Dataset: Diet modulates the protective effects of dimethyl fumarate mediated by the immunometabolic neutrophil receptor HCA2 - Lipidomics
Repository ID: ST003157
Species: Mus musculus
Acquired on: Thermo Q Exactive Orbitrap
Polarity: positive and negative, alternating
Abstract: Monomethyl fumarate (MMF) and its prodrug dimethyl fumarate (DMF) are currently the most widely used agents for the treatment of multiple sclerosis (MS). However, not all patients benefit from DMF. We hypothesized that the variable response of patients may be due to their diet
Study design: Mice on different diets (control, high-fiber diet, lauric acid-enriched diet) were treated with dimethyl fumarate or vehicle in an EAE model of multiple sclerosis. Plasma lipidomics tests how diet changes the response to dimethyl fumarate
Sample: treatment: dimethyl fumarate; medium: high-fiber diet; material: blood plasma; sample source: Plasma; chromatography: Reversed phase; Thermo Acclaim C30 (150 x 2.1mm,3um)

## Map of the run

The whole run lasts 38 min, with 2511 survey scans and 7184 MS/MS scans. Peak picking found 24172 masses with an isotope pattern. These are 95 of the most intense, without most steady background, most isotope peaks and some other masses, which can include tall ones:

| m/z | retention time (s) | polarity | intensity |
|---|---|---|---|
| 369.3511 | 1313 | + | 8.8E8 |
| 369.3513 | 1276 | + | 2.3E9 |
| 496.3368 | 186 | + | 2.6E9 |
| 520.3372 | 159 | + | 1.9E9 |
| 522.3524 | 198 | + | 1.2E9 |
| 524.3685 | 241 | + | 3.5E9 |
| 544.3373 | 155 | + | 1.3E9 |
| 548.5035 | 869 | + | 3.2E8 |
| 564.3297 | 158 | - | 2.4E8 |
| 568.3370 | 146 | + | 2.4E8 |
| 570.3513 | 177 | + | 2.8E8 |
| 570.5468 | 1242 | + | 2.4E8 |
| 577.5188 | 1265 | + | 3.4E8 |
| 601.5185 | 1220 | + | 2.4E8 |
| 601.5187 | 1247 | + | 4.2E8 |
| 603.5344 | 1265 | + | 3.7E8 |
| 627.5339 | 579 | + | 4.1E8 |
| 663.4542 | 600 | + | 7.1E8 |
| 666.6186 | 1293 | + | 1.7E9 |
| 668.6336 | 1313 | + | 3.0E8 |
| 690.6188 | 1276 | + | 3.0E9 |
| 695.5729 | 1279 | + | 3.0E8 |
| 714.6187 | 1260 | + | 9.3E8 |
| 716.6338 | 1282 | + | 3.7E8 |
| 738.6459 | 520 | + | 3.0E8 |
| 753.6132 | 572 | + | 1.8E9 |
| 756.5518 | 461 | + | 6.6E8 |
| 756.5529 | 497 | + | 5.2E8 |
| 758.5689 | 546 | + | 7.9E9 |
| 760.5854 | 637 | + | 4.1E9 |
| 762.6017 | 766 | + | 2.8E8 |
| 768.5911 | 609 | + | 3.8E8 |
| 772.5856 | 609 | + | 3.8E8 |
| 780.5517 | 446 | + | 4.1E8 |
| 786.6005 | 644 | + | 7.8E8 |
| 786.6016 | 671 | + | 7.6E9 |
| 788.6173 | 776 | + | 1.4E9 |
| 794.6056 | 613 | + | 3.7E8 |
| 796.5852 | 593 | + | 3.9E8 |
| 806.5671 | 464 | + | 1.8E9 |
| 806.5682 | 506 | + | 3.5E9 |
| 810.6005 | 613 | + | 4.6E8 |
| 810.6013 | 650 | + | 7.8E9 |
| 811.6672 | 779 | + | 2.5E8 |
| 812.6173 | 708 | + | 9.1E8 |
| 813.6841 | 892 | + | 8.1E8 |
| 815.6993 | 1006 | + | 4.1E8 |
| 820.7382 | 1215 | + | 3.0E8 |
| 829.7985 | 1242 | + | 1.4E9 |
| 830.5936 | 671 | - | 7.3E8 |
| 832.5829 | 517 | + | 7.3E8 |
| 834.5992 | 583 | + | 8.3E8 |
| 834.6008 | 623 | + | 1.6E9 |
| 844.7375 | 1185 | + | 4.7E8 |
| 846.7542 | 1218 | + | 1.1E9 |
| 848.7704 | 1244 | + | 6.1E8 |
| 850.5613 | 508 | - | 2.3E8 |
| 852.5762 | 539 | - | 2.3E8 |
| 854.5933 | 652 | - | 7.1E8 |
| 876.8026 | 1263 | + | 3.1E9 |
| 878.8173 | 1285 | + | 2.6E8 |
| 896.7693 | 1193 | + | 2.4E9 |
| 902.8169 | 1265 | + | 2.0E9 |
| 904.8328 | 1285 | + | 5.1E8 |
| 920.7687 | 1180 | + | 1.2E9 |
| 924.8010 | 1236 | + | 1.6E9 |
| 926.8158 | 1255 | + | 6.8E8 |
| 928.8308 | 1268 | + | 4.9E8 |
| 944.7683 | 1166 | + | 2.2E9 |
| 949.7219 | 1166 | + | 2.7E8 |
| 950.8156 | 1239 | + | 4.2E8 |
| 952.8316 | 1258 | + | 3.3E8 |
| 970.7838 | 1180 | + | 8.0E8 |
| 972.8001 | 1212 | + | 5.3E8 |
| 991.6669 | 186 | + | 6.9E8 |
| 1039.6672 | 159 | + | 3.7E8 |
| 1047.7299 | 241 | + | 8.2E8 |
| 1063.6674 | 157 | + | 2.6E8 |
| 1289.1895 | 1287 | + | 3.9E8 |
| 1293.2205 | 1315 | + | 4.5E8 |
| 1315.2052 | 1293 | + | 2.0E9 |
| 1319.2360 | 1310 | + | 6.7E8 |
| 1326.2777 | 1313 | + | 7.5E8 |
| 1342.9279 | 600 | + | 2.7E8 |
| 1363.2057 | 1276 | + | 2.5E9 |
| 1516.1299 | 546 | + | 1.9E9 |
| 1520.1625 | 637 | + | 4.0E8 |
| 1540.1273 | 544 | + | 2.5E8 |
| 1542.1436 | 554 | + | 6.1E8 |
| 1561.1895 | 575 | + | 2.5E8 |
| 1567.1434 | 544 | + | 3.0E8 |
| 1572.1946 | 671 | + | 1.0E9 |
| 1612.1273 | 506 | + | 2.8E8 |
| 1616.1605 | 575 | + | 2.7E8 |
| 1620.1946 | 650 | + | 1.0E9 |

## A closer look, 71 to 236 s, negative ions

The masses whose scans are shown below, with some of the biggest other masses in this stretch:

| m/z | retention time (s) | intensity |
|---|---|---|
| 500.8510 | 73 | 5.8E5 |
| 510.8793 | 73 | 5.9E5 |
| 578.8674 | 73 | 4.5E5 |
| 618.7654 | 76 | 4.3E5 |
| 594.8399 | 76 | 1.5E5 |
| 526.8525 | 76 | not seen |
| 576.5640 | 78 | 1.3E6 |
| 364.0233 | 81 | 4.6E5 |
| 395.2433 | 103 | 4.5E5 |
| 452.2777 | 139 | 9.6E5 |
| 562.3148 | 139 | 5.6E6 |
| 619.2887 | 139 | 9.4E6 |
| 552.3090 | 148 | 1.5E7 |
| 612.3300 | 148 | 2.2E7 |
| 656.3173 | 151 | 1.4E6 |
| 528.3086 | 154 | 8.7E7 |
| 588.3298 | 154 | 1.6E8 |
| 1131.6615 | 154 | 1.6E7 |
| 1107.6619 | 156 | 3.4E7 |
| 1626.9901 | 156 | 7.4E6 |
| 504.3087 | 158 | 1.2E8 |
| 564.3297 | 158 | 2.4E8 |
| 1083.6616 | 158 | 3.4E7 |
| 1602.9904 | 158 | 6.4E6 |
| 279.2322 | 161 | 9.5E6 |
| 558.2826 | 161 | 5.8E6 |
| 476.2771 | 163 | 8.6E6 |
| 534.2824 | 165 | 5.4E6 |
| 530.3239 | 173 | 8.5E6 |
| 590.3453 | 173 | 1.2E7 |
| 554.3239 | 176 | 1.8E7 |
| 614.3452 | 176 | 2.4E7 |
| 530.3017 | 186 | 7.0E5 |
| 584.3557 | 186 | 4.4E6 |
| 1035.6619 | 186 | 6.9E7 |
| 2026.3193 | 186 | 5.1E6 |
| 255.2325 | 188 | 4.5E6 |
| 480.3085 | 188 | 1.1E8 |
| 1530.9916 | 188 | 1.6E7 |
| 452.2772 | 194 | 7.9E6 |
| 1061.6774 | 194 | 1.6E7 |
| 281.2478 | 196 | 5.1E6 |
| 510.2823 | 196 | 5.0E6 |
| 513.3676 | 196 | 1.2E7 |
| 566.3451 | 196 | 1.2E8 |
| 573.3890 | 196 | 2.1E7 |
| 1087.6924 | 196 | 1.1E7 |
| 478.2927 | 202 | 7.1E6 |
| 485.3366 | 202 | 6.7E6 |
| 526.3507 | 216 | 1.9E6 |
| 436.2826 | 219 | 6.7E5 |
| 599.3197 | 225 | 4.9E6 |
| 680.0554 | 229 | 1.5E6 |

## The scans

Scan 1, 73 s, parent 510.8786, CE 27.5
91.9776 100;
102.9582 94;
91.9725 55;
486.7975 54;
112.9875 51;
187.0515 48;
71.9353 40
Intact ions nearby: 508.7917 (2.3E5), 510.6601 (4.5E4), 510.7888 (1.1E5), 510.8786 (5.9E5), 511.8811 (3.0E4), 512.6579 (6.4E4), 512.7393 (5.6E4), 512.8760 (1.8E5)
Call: Reads as inorganic or metal-containing ion.

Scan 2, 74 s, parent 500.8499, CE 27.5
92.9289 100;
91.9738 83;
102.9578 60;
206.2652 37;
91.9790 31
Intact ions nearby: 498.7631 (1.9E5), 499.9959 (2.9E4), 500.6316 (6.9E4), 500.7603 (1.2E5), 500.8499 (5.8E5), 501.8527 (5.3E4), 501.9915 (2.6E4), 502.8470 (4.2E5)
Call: Reads as inorganic or metal-containing ion.

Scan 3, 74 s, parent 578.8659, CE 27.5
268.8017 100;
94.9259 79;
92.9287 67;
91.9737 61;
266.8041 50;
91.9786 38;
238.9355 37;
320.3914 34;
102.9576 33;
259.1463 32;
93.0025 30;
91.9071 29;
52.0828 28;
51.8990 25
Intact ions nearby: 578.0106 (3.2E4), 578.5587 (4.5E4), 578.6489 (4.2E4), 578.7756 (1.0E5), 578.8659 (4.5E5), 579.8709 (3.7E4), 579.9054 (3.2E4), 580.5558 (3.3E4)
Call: Reads as inorganic or metal-containing ion.

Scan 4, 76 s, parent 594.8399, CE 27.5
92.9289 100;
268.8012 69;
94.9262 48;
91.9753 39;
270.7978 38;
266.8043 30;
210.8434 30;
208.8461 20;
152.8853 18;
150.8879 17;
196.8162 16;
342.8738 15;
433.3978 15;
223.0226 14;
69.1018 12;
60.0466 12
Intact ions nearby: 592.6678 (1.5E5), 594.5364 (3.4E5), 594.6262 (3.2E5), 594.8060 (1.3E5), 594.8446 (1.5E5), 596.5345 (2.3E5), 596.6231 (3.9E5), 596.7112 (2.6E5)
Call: Reads as inorganic or metal-containing ion. The spectrum may be mixed.

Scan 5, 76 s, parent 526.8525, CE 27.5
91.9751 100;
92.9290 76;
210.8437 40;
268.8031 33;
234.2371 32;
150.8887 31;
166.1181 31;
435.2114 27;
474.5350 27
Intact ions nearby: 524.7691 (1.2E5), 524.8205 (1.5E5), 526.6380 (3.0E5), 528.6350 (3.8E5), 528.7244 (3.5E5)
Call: Reads as inorganic or metal-containing ion.

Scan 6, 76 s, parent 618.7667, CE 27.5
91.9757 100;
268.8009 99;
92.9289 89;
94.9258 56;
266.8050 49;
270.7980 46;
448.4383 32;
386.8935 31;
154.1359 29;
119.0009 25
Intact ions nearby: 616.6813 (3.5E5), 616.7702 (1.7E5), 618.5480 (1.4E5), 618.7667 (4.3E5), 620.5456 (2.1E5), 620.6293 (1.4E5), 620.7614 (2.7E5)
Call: Reads as inorganic or metal-containing ion.

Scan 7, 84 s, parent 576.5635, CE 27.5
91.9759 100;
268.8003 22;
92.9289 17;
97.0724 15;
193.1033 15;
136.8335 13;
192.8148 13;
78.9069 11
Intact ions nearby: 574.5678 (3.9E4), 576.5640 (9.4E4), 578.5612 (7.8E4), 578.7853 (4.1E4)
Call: Reads as inorganic or metal-containing ion.

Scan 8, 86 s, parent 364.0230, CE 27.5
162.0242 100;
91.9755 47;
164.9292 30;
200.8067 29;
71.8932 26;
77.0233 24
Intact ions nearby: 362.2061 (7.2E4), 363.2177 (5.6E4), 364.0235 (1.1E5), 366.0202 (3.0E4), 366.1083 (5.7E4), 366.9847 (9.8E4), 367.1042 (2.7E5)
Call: Reads as inorganic or metal-containing ion.

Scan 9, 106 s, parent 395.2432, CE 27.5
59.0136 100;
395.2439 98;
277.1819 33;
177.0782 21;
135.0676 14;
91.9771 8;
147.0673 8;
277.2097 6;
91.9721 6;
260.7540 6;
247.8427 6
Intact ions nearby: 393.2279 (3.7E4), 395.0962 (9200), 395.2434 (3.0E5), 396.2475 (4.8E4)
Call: The ion is C22H35O6-.
Peaks: 395.2439: C22H35O6- precursor; 277.1819: C17H25O3-; 177.0782: C7H13O5-; 147.0673: C6H11O4-; 135.0676: C5H11O4-; 59.0136: C2H3O2-

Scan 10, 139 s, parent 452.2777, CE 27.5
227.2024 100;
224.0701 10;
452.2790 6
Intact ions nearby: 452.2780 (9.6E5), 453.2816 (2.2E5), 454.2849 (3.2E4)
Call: The ion is C21H43NO7P-. Likely class: Glycerophospholipids.
Peaks: 452.2790: C21H43NO7P- precursor; 227.2024: C14H27O2-; 224.0701: C7H15NO5P-

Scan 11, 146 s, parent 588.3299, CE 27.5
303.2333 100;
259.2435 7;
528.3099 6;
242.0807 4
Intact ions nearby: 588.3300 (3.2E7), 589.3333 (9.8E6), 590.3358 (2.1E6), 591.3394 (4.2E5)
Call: LPC 20:4, C28H50NO7P, [M+HCOO]-; lysophosphatidylcholine by its class-specific fragments. Double-bond position and branching are not determined.
Peaks: 528.3099: C27H47NO7P-; 303.2333: C20H31O2-; 259.2435: C19H31-; 242.0807: C7H17NO6P-

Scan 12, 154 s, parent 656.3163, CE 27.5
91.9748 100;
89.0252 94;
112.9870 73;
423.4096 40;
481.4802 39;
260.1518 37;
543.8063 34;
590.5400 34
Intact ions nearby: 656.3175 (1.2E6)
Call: Elutes with scan 11, and the two masses fit one molecule, C28H50NO7P, as [M+HCOO]- there and [M+HCOO+HCOONa]- here. That would make the ion C30H52NNaO11P-.
Peaks: 260.1518: C12H22NO5-; 112.9870: C2H2NaO4-; 89.0252: C3H5O3-

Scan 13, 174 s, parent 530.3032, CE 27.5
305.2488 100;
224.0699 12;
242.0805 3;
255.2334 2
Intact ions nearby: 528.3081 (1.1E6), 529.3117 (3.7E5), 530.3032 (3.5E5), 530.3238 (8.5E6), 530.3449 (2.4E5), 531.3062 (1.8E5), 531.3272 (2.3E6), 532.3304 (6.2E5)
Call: Likely the lipid LPC 16:0 (C24H50NO7P, [M+Cl]-). The spectrum may be mixed.

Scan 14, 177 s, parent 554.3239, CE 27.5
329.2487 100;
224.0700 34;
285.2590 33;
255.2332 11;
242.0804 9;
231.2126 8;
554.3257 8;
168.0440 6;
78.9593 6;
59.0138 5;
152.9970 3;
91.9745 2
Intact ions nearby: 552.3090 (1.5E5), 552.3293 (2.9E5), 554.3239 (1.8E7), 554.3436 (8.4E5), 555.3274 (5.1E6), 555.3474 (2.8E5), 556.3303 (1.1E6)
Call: The ion is C29H49NO7P-. Likely class: Glycerophospholipids.
Peaks: 554.3257: C29H49NO7P- precursor; 329.2487: C22H33O2-; 285.2590: C21H33-; 255.2332: C16H31O2-; 242.0804: C7H17NO6P-; 231.2126: C17H27-; 224.0700: C7H15NO5P-; 168.0440: C4H11NO4P-; 78.9593: O3P-; 59.0138: C2H3O2-

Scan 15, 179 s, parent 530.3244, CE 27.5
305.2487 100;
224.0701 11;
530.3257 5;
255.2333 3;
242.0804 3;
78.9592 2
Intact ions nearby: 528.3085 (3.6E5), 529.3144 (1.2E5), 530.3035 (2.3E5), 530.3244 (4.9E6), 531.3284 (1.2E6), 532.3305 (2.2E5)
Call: The ion is C27H49NO7P-. Likely class: Glycerophospholipids.
Peaks: 530.3257: C27H49NO7P- precursor; 305.2487: C20H33O2-; 224.0701: C7H15NO5P-

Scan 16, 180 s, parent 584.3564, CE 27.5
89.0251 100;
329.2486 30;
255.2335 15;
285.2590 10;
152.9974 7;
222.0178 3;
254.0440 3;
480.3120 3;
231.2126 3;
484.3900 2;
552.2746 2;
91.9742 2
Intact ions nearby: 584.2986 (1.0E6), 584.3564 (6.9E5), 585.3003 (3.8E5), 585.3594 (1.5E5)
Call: The ion is C27H55NO10P-. This ion alone may not settle the call.
Peaks: 285.2590: C21H33-; 255.2335: C16H31O2-; 152.9974: C3H6O5P-; 89.0251: C3H5O3-

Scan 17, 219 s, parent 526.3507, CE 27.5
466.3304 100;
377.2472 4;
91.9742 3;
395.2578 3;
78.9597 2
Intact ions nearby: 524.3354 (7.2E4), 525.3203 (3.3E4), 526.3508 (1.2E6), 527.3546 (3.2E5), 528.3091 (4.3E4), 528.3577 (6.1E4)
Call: C25H53NO8P-; most likely C24H52NO6P as [M+HCOO]-. No structure assigned. Likely class: Glycerophospholipids.
Peaks: 466.3304: C23H49NO6P-; 377.2472: C19H38O5P-

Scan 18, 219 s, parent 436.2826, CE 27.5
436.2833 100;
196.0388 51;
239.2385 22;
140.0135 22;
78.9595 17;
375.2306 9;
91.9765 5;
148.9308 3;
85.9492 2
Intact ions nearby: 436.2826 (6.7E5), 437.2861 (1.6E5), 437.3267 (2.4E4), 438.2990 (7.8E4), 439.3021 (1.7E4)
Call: The ion is C21H43NO6P-. Likely class: Glycerophospholipids.
Peaks: 436.2833: C21H43NO6P- precursor; 375.2306: C19H36O5P-; 239.2385: C16H31O-; 196.0388: C5H11NO5P-; 78.9595: O3P-

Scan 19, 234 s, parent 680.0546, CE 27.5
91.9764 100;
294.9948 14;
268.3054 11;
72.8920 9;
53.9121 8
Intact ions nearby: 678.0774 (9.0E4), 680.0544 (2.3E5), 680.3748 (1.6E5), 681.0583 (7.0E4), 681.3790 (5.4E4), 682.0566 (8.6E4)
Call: Reads as inorganic or metal-containing ion.

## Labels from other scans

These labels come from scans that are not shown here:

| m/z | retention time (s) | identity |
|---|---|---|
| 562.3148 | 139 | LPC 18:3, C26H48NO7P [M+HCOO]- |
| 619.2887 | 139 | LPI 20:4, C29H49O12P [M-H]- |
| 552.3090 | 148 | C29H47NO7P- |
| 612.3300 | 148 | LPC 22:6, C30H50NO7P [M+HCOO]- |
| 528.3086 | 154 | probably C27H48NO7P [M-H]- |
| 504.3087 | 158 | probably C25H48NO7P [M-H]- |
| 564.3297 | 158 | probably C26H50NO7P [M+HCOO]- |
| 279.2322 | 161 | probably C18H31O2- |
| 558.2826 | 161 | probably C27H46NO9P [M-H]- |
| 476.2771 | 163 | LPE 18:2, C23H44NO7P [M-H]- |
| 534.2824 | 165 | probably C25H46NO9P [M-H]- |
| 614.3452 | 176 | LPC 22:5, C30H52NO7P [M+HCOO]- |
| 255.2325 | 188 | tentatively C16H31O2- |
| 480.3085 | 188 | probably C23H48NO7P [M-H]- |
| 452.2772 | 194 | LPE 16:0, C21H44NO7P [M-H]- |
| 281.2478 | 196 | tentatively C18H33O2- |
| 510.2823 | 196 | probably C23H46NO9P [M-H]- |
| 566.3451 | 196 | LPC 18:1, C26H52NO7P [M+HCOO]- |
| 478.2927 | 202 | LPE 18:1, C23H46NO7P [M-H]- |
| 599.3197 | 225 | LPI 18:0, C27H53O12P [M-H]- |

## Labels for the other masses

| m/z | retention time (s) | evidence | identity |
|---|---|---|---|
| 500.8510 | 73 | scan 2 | probably an inorganic or metal-containing ion |
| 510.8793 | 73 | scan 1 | probably an inorganic or metal-containing ion |
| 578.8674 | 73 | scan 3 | probably an inorganic or metal-containing ion |
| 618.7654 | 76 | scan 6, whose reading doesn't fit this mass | unlabelled |
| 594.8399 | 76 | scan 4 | probably an inorganic or metal-containing ion |
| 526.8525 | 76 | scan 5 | probably an inorganic or metal-containing ion (not in the survey scan, so doubtful) |
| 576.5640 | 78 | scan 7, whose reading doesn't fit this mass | unlabelled |
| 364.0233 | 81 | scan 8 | probably an inorganic or metal-containing ion |
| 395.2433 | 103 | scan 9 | C22H35O6- |
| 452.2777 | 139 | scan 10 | C21H43NO7P- |
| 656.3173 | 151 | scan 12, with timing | probably [M+HCOO+HCOONa]- of the molecule that gives 588.3298 (LPC 20:4) |
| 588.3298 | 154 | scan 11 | LPC 20:4, C28H50NO7P [M+HCOO]- |
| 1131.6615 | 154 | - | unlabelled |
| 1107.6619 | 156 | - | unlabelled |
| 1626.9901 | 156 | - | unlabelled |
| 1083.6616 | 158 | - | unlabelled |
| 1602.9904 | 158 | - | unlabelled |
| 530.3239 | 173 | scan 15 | C27H49NO7P- |
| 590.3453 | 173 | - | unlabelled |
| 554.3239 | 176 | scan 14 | C29H49NO7P- |
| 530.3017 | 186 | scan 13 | likely LPC 16:0, C24H50NO7P [M+Cl]- (the spectrum may be mixed) |
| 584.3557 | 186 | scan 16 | probably C27H55NO10P- |
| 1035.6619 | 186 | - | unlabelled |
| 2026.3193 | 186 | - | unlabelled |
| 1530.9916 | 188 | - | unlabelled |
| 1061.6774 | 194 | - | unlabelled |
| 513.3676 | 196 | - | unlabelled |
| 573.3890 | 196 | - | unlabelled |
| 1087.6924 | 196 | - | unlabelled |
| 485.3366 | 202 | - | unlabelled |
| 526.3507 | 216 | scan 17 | probably C24H52NO6P [M+HCOO]- |
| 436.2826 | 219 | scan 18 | C21H43NO6P- |
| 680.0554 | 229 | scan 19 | probably an inorganic or metal-containing ion |

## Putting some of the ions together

- At 154 s, 2 masses probably come from one molecule, LPC 20:4 (C28H50NO7P): 588.3298 [M+HCOO]- and 656.3173 [M+HCOO+HCOONa]-.